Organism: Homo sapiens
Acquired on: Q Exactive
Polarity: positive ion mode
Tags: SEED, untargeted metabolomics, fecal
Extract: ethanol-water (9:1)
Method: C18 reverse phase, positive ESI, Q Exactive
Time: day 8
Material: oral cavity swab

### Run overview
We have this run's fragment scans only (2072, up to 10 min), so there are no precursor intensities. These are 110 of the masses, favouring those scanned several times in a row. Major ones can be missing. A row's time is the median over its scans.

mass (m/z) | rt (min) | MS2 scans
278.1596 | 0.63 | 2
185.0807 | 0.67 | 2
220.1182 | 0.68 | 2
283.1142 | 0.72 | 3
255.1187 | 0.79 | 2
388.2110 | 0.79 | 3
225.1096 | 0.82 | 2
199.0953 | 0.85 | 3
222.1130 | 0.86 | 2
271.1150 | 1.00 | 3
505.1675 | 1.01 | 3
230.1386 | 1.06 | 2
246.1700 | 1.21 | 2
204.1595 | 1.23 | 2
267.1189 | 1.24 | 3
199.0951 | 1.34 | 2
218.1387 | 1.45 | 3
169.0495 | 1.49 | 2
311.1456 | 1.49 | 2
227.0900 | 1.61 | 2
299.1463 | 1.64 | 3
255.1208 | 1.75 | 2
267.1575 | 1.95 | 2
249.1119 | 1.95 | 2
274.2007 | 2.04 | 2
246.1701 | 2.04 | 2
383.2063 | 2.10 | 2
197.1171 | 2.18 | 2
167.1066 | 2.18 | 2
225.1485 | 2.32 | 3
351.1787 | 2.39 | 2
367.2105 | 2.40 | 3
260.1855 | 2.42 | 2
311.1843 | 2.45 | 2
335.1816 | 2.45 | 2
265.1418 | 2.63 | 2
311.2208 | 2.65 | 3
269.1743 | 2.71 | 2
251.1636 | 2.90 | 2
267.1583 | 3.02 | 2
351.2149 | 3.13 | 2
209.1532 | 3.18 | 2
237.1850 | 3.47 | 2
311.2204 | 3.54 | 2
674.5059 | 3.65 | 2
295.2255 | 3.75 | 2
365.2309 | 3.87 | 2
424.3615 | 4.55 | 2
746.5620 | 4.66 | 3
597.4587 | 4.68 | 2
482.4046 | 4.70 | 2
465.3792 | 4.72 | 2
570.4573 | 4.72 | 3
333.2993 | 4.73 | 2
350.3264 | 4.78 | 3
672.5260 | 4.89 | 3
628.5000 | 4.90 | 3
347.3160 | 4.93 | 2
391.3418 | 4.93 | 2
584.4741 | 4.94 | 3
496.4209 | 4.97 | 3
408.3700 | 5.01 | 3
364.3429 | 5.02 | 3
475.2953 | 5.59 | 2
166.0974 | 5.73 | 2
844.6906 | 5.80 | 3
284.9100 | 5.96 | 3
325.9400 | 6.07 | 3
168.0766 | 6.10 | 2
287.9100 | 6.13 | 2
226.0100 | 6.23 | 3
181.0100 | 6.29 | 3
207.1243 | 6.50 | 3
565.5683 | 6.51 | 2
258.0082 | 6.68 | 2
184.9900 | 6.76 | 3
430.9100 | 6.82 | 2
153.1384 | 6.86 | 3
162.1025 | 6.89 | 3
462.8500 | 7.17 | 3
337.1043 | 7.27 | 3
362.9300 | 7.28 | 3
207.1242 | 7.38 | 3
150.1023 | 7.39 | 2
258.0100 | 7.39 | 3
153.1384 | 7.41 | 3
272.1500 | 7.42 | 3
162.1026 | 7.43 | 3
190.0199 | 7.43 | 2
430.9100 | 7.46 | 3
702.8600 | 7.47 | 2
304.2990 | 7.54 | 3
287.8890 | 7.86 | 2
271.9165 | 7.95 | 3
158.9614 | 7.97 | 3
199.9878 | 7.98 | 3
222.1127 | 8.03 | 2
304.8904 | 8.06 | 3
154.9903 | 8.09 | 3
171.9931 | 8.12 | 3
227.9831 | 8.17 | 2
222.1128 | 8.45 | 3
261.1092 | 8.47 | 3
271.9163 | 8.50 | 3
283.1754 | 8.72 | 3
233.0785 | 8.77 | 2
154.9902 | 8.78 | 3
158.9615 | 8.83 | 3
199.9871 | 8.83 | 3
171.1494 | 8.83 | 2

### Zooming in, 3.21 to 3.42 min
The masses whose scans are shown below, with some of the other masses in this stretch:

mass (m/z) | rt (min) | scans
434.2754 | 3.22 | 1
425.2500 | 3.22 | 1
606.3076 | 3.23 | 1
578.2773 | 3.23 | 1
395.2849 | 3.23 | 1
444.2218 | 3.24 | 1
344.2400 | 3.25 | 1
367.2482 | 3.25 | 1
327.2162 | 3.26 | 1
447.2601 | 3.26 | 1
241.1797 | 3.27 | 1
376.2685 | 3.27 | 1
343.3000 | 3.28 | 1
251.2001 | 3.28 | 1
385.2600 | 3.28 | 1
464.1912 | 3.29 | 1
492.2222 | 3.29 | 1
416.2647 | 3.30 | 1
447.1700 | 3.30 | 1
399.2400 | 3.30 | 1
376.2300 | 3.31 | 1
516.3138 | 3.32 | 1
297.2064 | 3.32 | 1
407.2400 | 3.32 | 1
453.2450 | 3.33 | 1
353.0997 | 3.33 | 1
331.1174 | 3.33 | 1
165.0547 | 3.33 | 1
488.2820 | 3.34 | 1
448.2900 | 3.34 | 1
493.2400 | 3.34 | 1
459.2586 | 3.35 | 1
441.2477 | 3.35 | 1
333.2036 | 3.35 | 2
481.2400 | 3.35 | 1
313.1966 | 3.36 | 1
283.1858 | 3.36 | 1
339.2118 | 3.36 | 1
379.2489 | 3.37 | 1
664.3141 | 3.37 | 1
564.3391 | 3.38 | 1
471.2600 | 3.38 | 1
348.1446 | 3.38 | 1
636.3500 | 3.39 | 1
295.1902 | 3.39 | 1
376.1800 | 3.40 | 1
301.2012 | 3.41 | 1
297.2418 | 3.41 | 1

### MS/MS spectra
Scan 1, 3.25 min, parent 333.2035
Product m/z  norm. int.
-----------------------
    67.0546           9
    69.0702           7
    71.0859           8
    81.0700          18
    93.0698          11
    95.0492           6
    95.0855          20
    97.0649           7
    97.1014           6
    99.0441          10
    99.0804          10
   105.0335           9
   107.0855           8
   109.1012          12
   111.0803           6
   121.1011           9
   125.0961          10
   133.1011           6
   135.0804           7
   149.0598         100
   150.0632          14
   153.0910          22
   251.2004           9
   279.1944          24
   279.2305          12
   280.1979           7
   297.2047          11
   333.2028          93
Small ions: 133.1011 C10H13+, 121.1011 C9H13+, 109.1012 C8H13+, 107.0855 C8H11+, 97.1014 C7H13+, 95.0855 C7H11+, 93.0698 C7H9+, 81.0700 C6H9+, 71.0859 C5H11+, 69.0702 C5H9+, 67.0546 C5H7+. Formula candidates: C20H29O4+ 0.23; C18H30NaO4+ 0.12.

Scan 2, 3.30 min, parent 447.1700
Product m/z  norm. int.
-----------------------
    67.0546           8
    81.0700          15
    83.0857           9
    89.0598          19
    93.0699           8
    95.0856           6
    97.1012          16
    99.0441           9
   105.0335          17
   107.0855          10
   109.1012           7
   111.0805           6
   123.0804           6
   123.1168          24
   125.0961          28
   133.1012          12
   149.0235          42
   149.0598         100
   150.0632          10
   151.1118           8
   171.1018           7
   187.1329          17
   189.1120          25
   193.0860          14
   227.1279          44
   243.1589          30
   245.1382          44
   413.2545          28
Small ions: 133.1012 C10H13+, 123.1168 C9H15+, 109.1012 C8H13+, 107.0855 C8H11+, 97.1012 C7H13+, 95.0856 C7H11+, 93.0699 C7H9+, 89.0598 C4H9O2+, 83.0857 C6H11+, 81.0700 C6H9+, 67.0546 C5H7+. Commonly read as 89.0598 (polyethylene glycol unit), though other structures fit. Formula candidates: C16H31O14+ 0.43.

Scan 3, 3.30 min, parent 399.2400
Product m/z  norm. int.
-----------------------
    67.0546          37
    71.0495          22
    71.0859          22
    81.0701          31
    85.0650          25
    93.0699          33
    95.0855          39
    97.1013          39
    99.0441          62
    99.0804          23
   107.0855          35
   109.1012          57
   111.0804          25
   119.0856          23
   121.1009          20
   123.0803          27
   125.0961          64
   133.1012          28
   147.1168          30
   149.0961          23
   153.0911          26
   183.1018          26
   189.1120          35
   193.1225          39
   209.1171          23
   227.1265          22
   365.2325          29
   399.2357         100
Ion C21H35O7+, likely [M+H]+ of C21H34O7; structure open. Estimated probability 0.84.
Annotated peaks:
  m/z 399.2357 C21H35O7+ (precursor)
  m/z 227.1265 C12H19O4+
  m/z 209.1171 C12H17O3+
  m/z 193.1225 C12H17O2+
  m/z 189.1120 C9H17O4+
  m/z 183.1018 C10H15O3+
  m/z 153.0911 C9H13O2+
  m/z 149.0961 C10H13O+
  m/z 147.1168 C11H15+
  m/z 133.1012 C10H13+
  m/z 125.0961 C8H13O+
  m/z 123.0803 C8H11O+
  m/z 121.1009 C9H13+
  m/z 119.0856 C9H11+
  m/z 111.0804 C7H11O+
  m/z 109.1012 C8H13+
  m/z 107.0855 C8H11+
  m/z 99.0804 C6H11O+
  m/z 99.0441 C5H7O2+
  m/z 97.1013 C7H13+
  m/z 95.0855 C7H11+
  m/z 93.0699 C7H9+
  m/z 85.0650 C5H9O+
  m/z 81.0701 C6H9+
  m/z 71.0859 C5H11+
  m/z 71.0495 C4H7O+
  m/z 67.0546 C5H7+

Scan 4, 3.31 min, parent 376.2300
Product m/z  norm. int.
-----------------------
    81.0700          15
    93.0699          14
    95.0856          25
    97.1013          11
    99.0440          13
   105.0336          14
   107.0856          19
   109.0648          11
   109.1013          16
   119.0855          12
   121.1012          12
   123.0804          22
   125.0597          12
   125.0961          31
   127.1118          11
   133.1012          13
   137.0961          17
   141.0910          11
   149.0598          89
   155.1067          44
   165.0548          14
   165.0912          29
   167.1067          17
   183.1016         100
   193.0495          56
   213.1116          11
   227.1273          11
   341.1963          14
Tentative composition C18H34NO7+. This scan alone may not settle the call. Estimated probability 0.57.
Annotated peaks:
  m/z 341.1963 C18H29O6+
  m/z 227.1273 C12H19O4+
  m/z 213.1116 C11H17O4+
  m/z 193.0495 C10H9O4+
  m/z 183.1016 C10H15O3+
  m/z 167.1067 C10H15O2+
  m/z 165.0912 C10H13O2+
  m/z 165.0548 C9H9O3+
  m/z 155.1067 C9H15O2+
  m/z 149.0598 C9H9O2+
  m/z 141.0910 C8H13O2+
  m/z 137.0961 C9H13O+
  m/z 133.1012 C10H13+
  m/z 127.1118 C8H15O+
  m/z 125.0961 C8H13O+
  m/z 125.0597 C7H9O2+
  m/z 123.0804 C8H11O+
  m/z 121.1012 C9H13+
  m/z 119.0855 C9H11+
  m/z 109.1013 C8H13+
  m/z 109.0648 C7H9O+
  m/z 107.0856 C8H11+
  m/z 105.0336 C7H5O+
  m/z 99.0440 C5H7O2+
  m/z 97.1013 C7H13+
  m/z 95.0856 C7H11+
  m/z 93.0699 C7H9+
  m/z 81.0700 C6H9+

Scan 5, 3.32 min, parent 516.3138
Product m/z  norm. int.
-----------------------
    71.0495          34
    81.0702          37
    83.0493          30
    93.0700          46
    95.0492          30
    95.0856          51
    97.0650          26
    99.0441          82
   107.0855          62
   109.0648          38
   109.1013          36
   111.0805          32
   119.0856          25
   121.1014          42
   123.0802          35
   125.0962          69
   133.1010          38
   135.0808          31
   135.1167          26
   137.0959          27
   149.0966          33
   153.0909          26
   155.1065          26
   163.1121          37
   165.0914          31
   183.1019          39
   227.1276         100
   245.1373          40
Tentative composition C26H46NO9+. Estimated probability 0.51.
Structure candidates for C26H42O9 [M+NH4]+, most likely first:
  Pseudomonic acid D, CC(=CC(=O)OCCCCC=CCCC(=O)O)CC1OCC(CC2OC2C(C)C(C)O)C(O)C1O 0.43
  other 0.57
Annotated peaks:
  m/z 245.1373 C12H21O5+
  m/z 227.1276 C12H19O4+
  m/z 183.1019 C10H15O3+
  m/z 165.0914 C10H13O2+
  m/z 163.1121 C11H15O+
  m/z 155.1065 C9H15O2+
  m/z 153.0909 C9H13O2+
  m/z 149.0966 C10H13O+
  m/z 137.0959 C9H13O+
  m/z 135.1167 C10H15+
  m/z 135.0808 C9H11O+
  m/z 133.1010 C10H13+
  m/z 125.0962 C8H13O+
  m/z 123.0802 C8H11O+
  m/z 121.1014 C9H13+
  m/z 119.0856 C9H11+
  m/z 111.0805 C7H11O+
  m/z 109.1013 C8H13+
  m/z 109.0648 C7H9O+
  m/z 107.0855 C8H11+
  m/z 99.0441 C5H7O2+
  m/z 97.0650 C6H9O+
  m/z 95.0856 C7H11+
  m/z 95.0492 C6H7O+
  m/z 93.0700 C7H9+
  m/z 83.0493 C5H7O+
  m/z 81.0702 C6H9+
  m/z 71.0495 C4H7O+

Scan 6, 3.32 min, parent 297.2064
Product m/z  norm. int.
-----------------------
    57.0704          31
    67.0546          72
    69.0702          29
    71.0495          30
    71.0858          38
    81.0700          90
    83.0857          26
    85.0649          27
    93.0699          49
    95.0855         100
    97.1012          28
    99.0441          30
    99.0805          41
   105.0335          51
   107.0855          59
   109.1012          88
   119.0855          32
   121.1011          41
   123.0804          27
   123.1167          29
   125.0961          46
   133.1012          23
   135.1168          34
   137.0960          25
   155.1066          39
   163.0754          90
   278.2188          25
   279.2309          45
Ion formula C17H29O4+; adduct and structure open. This scan alone may not settle the call. Estimated probability 0.96.
Annotated peaks:
  m/z 163.0754 C10H11O2+
  m/z 155.1066 C9H15O2+
  m/z 137.0960 C9H13O+
  m/z 135.1168 C10H15+
  m/z 133.1012 C10H13+
  m/z 125.0961 C8H13O+
  m/z 123.1167 C9H15+
  m/z 123.0804 C8H11O+
  m/z 121.1011 C9H13+
  m/z 119.0855 C9H11+
  m/z 109.1012 C8H13+
  m/z 107.0855 C8H11+
  m/z 105.0335 C7H5O+
  m/z 99.0805 C6H11O+
  m/z 99.0441 C5H7O2+
  m/z 97.1012 C7H13+
  m/z 95.0855 C7H11+
  m/z 93.0699 C7H9+
  m/z 85.0649 C5H9O+
  m/z 83.0857 C6H11+
  m/z 81.0700 C6H9+
  m/z 71.0858 C5H11+
  m/z 71.0495 C4H7O+
  m/z 69.0702 C5H9+
  m/z 67.0546 C5H7+
  m/z 57.0704 C4H9+

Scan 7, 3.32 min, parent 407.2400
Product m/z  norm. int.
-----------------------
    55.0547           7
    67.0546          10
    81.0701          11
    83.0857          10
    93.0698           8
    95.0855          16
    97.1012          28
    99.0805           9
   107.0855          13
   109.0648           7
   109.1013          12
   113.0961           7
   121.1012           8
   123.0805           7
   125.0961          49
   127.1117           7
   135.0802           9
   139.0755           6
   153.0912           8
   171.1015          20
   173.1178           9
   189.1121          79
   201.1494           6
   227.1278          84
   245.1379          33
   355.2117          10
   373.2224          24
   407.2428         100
Small ions: 121.1012 C9H13+, 109.1013 C8H13+, 107.0855 C8H11+, 97.1012 C7H13+, 95.0855 C7H11+, 93.0698 C7H9+, 83.0857 C6H11+, 81.0701 C6H9+, 67.0546 C5H7+, 55.0547 C4H7+. Formula candidates: C23H35O6+ 0.23.

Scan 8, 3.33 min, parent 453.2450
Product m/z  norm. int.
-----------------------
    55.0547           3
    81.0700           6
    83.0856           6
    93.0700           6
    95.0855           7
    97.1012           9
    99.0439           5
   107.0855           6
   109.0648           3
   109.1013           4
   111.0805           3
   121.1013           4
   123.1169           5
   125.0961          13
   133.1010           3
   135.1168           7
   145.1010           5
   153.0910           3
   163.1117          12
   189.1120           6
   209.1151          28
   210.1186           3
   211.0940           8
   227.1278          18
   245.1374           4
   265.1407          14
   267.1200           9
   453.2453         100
Possibly a dimer of the ion at 227.1278. Small ions: 145.1010 C11H13+, 135.1168 C10H15+, 133.1010 C10H13+, 123.1169 C9H15+, 121.1013 C9H13+, 109.1013 C8H13+, 107.0855 C8H11+, 97.1012 C7H13+, 95.0855 C7H11+, 93.0700 C7H9+, 83.0856 C6H11+, 81.0700 C6H9+, 55.0547 C4H7+. Formula candidates: C22H38NaO8+ 0.15.

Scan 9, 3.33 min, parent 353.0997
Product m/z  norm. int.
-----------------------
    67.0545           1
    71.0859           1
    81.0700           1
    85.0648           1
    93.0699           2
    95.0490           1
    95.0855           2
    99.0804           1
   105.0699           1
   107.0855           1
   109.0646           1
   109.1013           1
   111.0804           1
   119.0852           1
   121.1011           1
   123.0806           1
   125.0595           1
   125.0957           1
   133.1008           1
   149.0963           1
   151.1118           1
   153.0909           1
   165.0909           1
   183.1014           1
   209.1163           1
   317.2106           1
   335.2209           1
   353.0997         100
Ion C18H18NaO6+, likely [M+Na]+ of C18H18O6; structure open. This scan alone may not settle the call. Estimated probability 0.72.
Annotated peaks:
  m/z 353.0997 C18H18NaO6+ (precursor)
  m/z 183.1014 C10H15O3+
  m/z 165.0909 C10H13O2+
  m/z 153.0909 C9H13O2+
  m/z 151.1118 C10H15O+
  m/z 149.0963 C10H13O+
  m/z 133.1008 C10H13+
  m/z 125.0957 C8H13O+
  m/z 125.0595 C7H9O2+
  m/z 123.0806 C8H11O+
  m/z 121.1011 C9H13+
  m/z 119.0852 C9H11+
  m/z 111.0804 C7H11O+
  m/z 109.1013 C8H13+
  m/z 109.0646 C7H9O+
  m/z 107.0855 C8H11+
  m/z 105.0699 C8H9+
  m/z 99.0804 C6H11O+
  m/z 95.0855 C7H11+
  m/z 95.0490 C6H7O+
  m/z 93.0699 C7H9+
  m/z 85.0648 C5H9O+
  m/z 81.0700 C6H9+
  m/z 71.0859 C5H11+
  m/z 67.0545 C5H7+

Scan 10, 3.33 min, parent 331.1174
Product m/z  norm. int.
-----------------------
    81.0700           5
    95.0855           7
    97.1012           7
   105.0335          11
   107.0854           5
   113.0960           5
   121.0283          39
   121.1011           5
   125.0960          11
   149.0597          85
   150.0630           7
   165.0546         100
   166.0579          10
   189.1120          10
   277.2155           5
Elutes with scan 9, and together they fit one molecule, C18H18O6, as [M+Na]+ there and [M+H]+ here. So this ion is probably C18H19O6+.
Structure candidates for C18H18O6 [M+H]+, most likely first:
  O=C(OCCOCCOC(=O)c1ccc(O)cc1)c1ccccc1 (in silico) 0.15
  O=C(OCCOCCOC(=O)c1ccccc1O)c1ccccc1 (in silico) 0.03
  other 0.82
Annotated peaks:
  m/z 165.0546 C9H9O3+
  m/z 149.0597 C9H9O2+
  m/z 125.0960 C8H13O+
  m/z 121.1011 C9H13+
  m/z 121.0283 C7H5O2+
  m/z 113.0960 C7H13O+
  m/z 107.0854 C8H11+
  m/z 105.0335 C7H5O+
  m/z 97.1012 C7H13+
  m/z 95.0855 C7H11+
  m/z 81.0700 C6H9+

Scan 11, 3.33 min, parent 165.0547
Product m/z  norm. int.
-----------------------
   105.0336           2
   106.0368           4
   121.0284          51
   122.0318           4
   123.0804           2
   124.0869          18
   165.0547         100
Tentative composition C9H9O3+. Estimated probability 0.67.
Annotated peaks:
  m/z 165.0547 C9H9O3+ (precursor)
  m/z 121.0284 C7H5O2+
  m/z 105.0336 C7H5O+

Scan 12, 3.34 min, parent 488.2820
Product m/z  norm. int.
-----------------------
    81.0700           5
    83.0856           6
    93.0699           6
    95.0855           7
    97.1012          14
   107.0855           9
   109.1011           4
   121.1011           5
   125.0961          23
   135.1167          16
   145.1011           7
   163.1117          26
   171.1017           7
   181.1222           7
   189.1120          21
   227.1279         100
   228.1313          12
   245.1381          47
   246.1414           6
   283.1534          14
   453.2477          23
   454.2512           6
Precursor loses H2O + NH3 to 453.2477. Small ions: 145.1011 C11H13+, 135.1167 C10H15+, 107.0855 C8H11+, 97.1012 C7H13+, 95.0855 C7H11+, 93.0699 C7H9+, 83.0856 C6H11+.

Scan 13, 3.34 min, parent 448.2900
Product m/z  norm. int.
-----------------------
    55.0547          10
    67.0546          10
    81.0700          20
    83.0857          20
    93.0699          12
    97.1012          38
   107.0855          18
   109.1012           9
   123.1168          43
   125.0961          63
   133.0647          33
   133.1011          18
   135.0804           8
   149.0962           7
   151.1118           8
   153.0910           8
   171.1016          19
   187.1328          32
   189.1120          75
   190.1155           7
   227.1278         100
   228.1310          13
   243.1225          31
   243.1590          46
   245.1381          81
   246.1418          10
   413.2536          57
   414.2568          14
Tentative composition C22H42NO8+.
Annotated peaks:
  m/z 413.2536 C22H37O7+
  m/z 245.1381 C12H21O5+
  m/z 243.1590 C13H23O4+
  m/z 243.1225 C12H19O5+
  m/z 227.1278 C12H19O4+
  m/z 189.1120 C9H17O4+
  m/z 187.1328 C10H19O3+
  m/z 171.1016 C9H15O3+
  m/z 153.0910 C9H13O2+
  m/z 151.1118 C10H15O+
  m/z 149.0962 C10H13O+
  m/z 135.0804 C9H11O+
  m/z 133.1011 C10H13+
  m/z 133.0647 C9H9O+
  m/z 125.0961 C8H13O+
  m/z 123.1168 C9H15+
  m/z 109.1012 C8H13+
  m/z 107.0855 C8H11+
  m/z 97.1012 C7H13+
  m/z 93.0699 C7H9+
  m/z 83.0857 C6H11+
  m/z 81.0700 C6H9+
  m/z 67.0546 C5H7+
  m/z 55.0547 C4H7+

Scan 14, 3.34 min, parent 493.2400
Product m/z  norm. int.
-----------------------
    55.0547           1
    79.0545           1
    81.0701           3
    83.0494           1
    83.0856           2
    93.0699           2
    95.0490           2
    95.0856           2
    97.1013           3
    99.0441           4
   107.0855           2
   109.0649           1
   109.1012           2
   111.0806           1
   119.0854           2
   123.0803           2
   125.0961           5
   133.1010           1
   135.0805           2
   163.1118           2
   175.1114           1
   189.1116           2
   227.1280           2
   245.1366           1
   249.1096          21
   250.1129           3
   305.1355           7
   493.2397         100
Ion C24H38NaO9+, likely [M+Na]+ of C24H38O9; structure open. Estimated probability 0.84.
Annotated peaks:
  m/z 493.2397 C24H38NaO9+ (precursor)
  m/z 305.1355 C15H22NaO5+
  m/z 249.1096 C12H18NaO4+
  m/z 227.1280 C12H19O4+
  m/z 189.1116 C9H17O4+
  m/z 175.1114 C12H15O+
  m/z 163.1118 C11H15O+
  m/z 135.0805 C9H11O+
  m/z 133.1010 C10H13+
  m/z 125.0961 C8H13O+
  m/z 123.0803 C8H11O+
  m/z 119.0854 C9H11+
  m/z 111.0806 C7H11O+
  m/z 109.1012 C8H13+
  m/z 109.0649 C7H9O+
  m/z 107.0855 C8H11+
  m/z 99.0441 C5H7O2+
  m/z 97.1013 C7H13+
  m/z 95.0856 C7H11+
  m/z 95.0490 C6H7O+
  m/z 93.0699 C7H9+
  m/z 83.0856 C6H11+
  m/z 83.0494 C5H7O+
  m/z 81.0701 C6H9+
  m/z 79.0545 C6H7+
  m/z 55.0547 C4H7+

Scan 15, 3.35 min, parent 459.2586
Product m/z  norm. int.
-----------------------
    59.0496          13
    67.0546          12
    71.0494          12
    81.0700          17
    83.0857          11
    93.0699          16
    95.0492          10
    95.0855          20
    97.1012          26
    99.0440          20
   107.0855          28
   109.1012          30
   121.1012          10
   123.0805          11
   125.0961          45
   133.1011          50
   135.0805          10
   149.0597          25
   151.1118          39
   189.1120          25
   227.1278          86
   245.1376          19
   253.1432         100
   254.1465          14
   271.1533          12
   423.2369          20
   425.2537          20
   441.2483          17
Ion formula C23H39O9+; adduct and structure open. Estimated probability 0.96.
Annotated peaks:
  m/z 441.2483 C23H37O8+
  m/z 423.2369 C23H35O7+
  m/z 271.1533 C14H23O5+
  m/z 253.1432 C14H21O4+
  m/z 245.1376 C12H21O5+
  m/z 227.1278 C12H19O4+
  m/z 189.1120 C9H17O4+
  m/z 151.1118 C10H15O+
  m/z 149.0597 C9H9O2+
  m/z 135.0805 C9H11O+
  m/z 133.1011 C10H13+
  m/z 125.0961 C8H13O+
  m/z 123.0805 C8H11O+
  m/z 121.1012 C9H13+
  m/z 109.1012 C8H13+
  m/z 107.0855 C8H11+
  m/z 99.0440 C5H7O2+
  m/z 97.1012 C7H13+
  m/z 95.0855 C7H11+
  m/z 95.0492 C6H7O+
  m/z 93.0699 C7H9+
  m/z 83.0857 C6H11+
  m/z 81.0700 C6H9+
  m/z 71.0494 C4H7O+
  m/z 67.0546 C5H7+
  m/z 59.0496 C3H7O+

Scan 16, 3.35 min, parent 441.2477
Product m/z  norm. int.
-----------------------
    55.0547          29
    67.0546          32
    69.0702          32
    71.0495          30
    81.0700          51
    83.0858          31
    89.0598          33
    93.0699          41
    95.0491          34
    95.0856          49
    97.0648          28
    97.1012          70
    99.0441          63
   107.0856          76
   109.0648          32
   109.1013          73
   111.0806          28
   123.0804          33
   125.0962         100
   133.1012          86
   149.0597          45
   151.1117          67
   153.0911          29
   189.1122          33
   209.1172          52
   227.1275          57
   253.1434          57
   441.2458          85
Tentative composition C23H37O8+. Estimated probability 0.56.
Annotated peaks:
  m/z 441.2458 C23H37O8+ (precursor)
  m/z 253.1434 C14H21O4+
  m/z 227.1275 C12H19O4+
  m/z 209.1172 C12H17O3+
  m/z 189.1122 C9H17O4+
  m/z 153.0911 C9H13O2+
  m/z 151.1117 C10H15O+
  m/z 149.0597 C9H9O2+
  m/z 133.1012 C10H13+
  m/z 125.0962 C8H13O+
  m/z 123.0804 C8H11O+
  m/z 111.0806 C7H11O+
  m/z 109.1013 C8H13+
  m/z 109.0648 C7H9O+
  m/z 107.0856 C8H11+
  m/z 99.0441 C5H7O2+
  m/z 97.1012 C7H13+
  m/z 97.0648 C6H9O+
  m/z 95.0856 C7H11+
  m/z 95.0491 C6H7O+
  m/z 93.0699 C7H9+
  m/z 89.0598 C4H9O2+
  m/z 83.0858 C6H11+
  m/z 81.0700 C6H9+
  m/z 71.0495 C4H7O+
  m/z 69.0702 C5H9+
  m/z 67.0546 C5H7+
  m/z 55.0547 C4H7+

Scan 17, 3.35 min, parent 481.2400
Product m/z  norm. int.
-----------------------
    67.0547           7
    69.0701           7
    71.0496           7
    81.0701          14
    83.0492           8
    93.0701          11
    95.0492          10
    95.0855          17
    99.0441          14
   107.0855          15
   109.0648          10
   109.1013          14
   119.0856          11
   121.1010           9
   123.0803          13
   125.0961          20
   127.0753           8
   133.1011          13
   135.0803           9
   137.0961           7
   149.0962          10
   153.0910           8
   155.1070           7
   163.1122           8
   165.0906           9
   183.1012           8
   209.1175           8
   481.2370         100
Ion formula C23H38NaO9+; adduct and structure open. This ion alone may not settle the call. Estimated probability 0.94.
Annotated peaks:
  m/z 481.2370 C23H38NaO9+ (precursor)
  m/z 209.1175 C12H17O3+
  m/z 183.1012 C10H15O3+
  m/z 165.0906 C10H13O2+
  m/z 163.1122 C11H15O+
  m/z 155.1070 C9H15O2+
  m/z 153.0910 C9H13O2+
  m/z 149.0962 C10H13O+
  m/z 137.0961 C9H13O+
  m/z 135.0803 C9H11O+
  m/z 133.1011 C10H13+
  m/z 127.0753 C7H11O2+
  m/z 125.0961 C8H13O+
  m/z 123.0803 C8H11O+
  m/z 121.1010 C9H13+
  m/z 119.0856 C9H11+
  m/z 109.1013 C8H13+
  m/z 109.0648 C7H9O+
  m/z 107.0855 C8H11+
  m/z 99.0441 C5H7O2+
  m/z 95.0855 C7H11+
  m/z 95.0492 C6H7O+
  m/z 93.0701 C7H9+
  m/z 83.0492 C5H7O+
  m/z 81.0701 C6H9+
  m/z 71.0496 C4H7O+
  m/z 69.0701 C5H9+
  m/z 67.0547 C5H7+

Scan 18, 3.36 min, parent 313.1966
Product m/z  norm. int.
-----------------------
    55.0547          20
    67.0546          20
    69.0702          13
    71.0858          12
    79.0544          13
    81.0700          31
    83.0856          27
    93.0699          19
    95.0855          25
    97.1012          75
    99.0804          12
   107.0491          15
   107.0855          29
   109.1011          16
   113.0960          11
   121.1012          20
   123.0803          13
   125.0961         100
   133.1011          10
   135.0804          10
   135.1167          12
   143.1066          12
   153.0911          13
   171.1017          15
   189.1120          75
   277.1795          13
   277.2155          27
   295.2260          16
Small ions: 135.1167 C10H15+, 133.1011 C10H13+, 121.1012 C9H13+, 109.1011 C8H13+, 107.0855 C8H11+, 97.1012 C7H13+, 95.0855 C7H11+, 93.0699 C7H9+, 83.0856 C6H11+, 81.0700 C6H9+, 79.0544 C6H7+, 71.0858 C5H11+, 69.0702 C5H9+, 67.0546 C5H7+, 55.0547 C4H7+.

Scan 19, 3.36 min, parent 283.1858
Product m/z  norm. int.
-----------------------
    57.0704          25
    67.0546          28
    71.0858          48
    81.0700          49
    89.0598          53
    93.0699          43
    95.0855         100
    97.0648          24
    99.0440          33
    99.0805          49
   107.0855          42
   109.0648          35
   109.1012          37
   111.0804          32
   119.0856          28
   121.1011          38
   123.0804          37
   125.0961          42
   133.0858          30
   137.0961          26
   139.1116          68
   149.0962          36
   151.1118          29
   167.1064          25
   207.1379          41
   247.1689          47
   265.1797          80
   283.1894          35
Tentative composition C14H28NaO4+. The call may need more than this one scan. Estimated probability 0.63.
Annotated peaks:
  m/z 283.1894 C14H28NaO4+ (precursor)
  m/z 151.1118 C10H15O+
  m/z 149.0962 C10H13O+
  m/z 139.1116 C9H15O+
  m/z 137.0961 C9H13O+
  m/z 125.0961 C8H13O+
  m/z 123.0804 C8H11O+
  m/z 121.1011 C9H13+
  m/z 119.0856 C9H11+
  m/z 111.0804 C7H11O+
  m/z 109.1012 C8H13+
  m/z 109.0648 C7H9O+
  m/z 107.0855 C8H11+
  m/z 99.0805 C6H11O+
  m/z 99.0440 C5H7O2+
  m/z 97.0648 C6H9O+
  m/z 95.0855 C7H11+
  m/z 93.0699 C7H9+
  m/z 81.0700 C6H9+
  m/z 71.0858 C5H11+
  m/z 67.0546 C5H7+
  m/z 57.0704 C4H9+

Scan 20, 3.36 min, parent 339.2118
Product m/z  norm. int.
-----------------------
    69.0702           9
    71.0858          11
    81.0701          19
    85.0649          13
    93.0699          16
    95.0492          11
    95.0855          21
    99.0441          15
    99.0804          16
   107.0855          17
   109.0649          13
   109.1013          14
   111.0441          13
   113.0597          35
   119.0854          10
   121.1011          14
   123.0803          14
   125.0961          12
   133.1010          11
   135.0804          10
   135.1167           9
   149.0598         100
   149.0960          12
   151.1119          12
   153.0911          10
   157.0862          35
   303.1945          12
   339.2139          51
Small ions: 135.1167 C10H15+, 133.1010 C10H13+, 121.1011 C9H13+, 119.0854 C9H11+, 109.1013 C8H13+, 107.0855 C8H11+, 95.0855 C7H11+, 93.0699 C7H9+, 81.0701 C6H9+, 71.0858 C5H11+, 69.0702 C5H9+.

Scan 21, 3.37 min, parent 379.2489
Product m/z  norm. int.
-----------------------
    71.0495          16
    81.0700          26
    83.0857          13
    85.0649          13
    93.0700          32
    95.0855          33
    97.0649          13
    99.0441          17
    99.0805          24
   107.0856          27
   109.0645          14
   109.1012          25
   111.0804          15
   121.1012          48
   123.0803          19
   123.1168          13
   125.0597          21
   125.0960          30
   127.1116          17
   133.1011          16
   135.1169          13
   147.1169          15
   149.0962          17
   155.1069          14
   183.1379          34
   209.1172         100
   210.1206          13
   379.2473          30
Ion formula C22H35O5+; adduct and structure open. Estimated probability 1.00.
Annotated peaks:
  m/z 379.2473 C22H35O5+ (precursor)
  m/z 209.1172 C12H17O3+
  m/z 183.1379 C11H19O2+
  m/z 155.1069 C9H15O2+
  m/z 149.0962 C10H13O+
  m/z 147.1169 C11H15+
  m/z 135.1169 C10H15+
  m/z 133.1011 C10H13+
  m/z 127.1116 C8H15O+
  m/z 125.0960 C8H13O+
  m/z 125.0597 C7H9O2+
  m/z 123.1168 C9H15+
  m/z 123.0803 C8H11O+
  m/z 121.1012 C9H13+
  m/z 111.0804 C7H11O+
  m/z 109.1012 C8H13+
  m/z 109.0645 C7H9O+
  m/z 107.0856 C8H11+
  m/z 99.0805 C6H11O+
  m/z 99.0441 C5H7O2+
  m/z 97.0649 C6H9O+
  m/z 95.0855 C7H11+
  m/z 93.0700 C7H9+
  m/z 85.0649 C5H9O+
  m/z 83.0857 C6H11+
  m/z 81.0700 C6H9+
  m/z 71.0495 C4H7O+

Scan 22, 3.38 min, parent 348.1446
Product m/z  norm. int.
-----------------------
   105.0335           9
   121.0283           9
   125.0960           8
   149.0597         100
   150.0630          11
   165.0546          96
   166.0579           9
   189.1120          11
Appears at about the same time as scan 9, and together they fit one molecule, C18H18O6, as [M+Na]+ there and [M+NH4]+ here. The ion is then C18H22NO6+.
Structure candidates for C18H18O6 [M+NH4]+, most likely first:
  O=C(OCCOCCOC(=O)c1ccc(O)cc1)c1ccccc1 (in silico) 0.06
  O=C(OCCOCCOC(=O)c1ccccc1O)c1ccccc1 (in silico) 0.04
  other 0.90
Annotated peaks:
  m/z 189.1120 C9H17O4+
  m/z 165.0546 C9H9O3+
  m/z 149.0597 C9H9O2+
  m/z 125.0960 C8H13O+
  m/z 121.0283 C7H5O2+
  m/z 105.0335 C7H5O+

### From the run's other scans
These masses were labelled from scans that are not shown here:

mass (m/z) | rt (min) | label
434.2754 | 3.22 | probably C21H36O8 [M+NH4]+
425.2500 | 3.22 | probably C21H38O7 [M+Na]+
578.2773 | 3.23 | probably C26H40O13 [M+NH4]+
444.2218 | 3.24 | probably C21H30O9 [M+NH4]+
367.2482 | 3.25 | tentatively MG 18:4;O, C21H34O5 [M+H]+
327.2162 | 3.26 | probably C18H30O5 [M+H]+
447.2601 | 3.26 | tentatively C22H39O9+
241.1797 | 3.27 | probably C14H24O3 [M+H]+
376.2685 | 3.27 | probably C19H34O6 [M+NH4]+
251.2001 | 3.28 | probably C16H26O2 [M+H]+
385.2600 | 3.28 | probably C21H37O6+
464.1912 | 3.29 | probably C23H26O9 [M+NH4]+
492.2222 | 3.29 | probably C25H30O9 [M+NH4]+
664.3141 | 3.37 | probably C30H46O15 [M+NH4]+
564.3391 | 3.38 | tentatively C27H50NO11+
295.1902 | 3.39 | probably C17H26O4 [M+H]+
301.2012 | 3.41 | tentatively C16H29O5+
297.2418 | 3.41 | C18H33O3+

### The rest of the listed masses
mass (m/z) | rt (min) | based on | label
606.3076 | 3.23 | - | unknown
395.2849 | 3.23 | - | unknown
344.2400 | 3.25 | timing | probably [M+NH4]+ of the molecule that gives 327.2162 (C18H30O5)
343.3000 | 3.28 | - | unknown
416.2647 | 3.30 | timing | probably [M+NH4]+ of the molecule that gives 399.2400 (C21H34O7)
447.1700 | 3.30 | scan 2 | unknown
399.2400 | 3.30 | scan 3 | probably C21H34O7 [M+H]+
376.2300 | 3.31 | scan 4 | tentatively C18H34NO7+
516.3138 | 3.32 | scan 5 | tentatively C26H46NO9+
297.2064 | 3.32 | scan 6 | probably C17H29O4+
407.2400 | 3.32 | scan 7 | unknown
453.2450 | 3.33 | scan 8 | unknown
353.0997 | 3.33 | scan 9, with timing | probably [M+Na]+ of the molecule that gives 331.1174 (C18H18O6)
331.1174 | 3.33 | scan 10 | probably C18H18O6 [M+H]+
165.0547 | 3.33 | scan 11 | tentatively C9H9O3+
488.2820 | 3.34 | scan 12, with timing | probably [M+NH4]+ of the molecule that gives 493.2400 (C24H38O9)
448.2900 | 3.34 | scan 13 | tentatively C22H42NO8+
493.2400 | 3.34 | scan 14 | probably C24H38O9 [M+Na]+
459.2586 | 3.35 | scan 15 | C23H39O9+
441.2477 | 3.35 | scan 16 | tentatively C23H37O8+
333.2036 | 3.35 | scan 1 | unknown
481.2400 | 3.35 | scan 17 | probably C23H38NaO9+
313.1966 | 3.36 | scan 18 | unknown
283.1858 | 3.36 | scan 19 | tentatively C14H28NaO4+
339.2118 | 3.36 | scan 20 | unknown
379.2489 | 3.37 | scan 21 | C22H35O5+
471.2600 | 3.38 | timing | probably [M+H]+ of the molecule that gives 493.2400 (C24H38O9)
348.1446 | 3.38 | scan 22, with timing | probably [M+NH4]+ of the molecule that gives 331.1174 (C18H18O6)
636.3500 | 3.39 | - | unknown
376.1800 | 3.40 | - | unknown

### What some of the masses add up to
- At 3.26 min, 2 masses probably come from one molecule, C18H30O5: 327.2162 [M+H]+ and 344.2400 [M+NH4]+.
- At 3.30 min, 2 masses probably come from one molecule, C21H34O7: 399.2400 [M+H]+ and 416.2647 [M+NH4]+.
- At 3.33 min, 3 masses probably come from one molecule, C18H18O6: 331.1174 [M+H]+, 353.0997 [M+Na]+ and 348.1446 [M+NH4]+.
- At 3.34 min, 3 masses probably come from one molecule, C24H38O9: 493.2400 [M+Na]+, 471.2600 [M+H]+ and 488.2820 [M+NH4]+.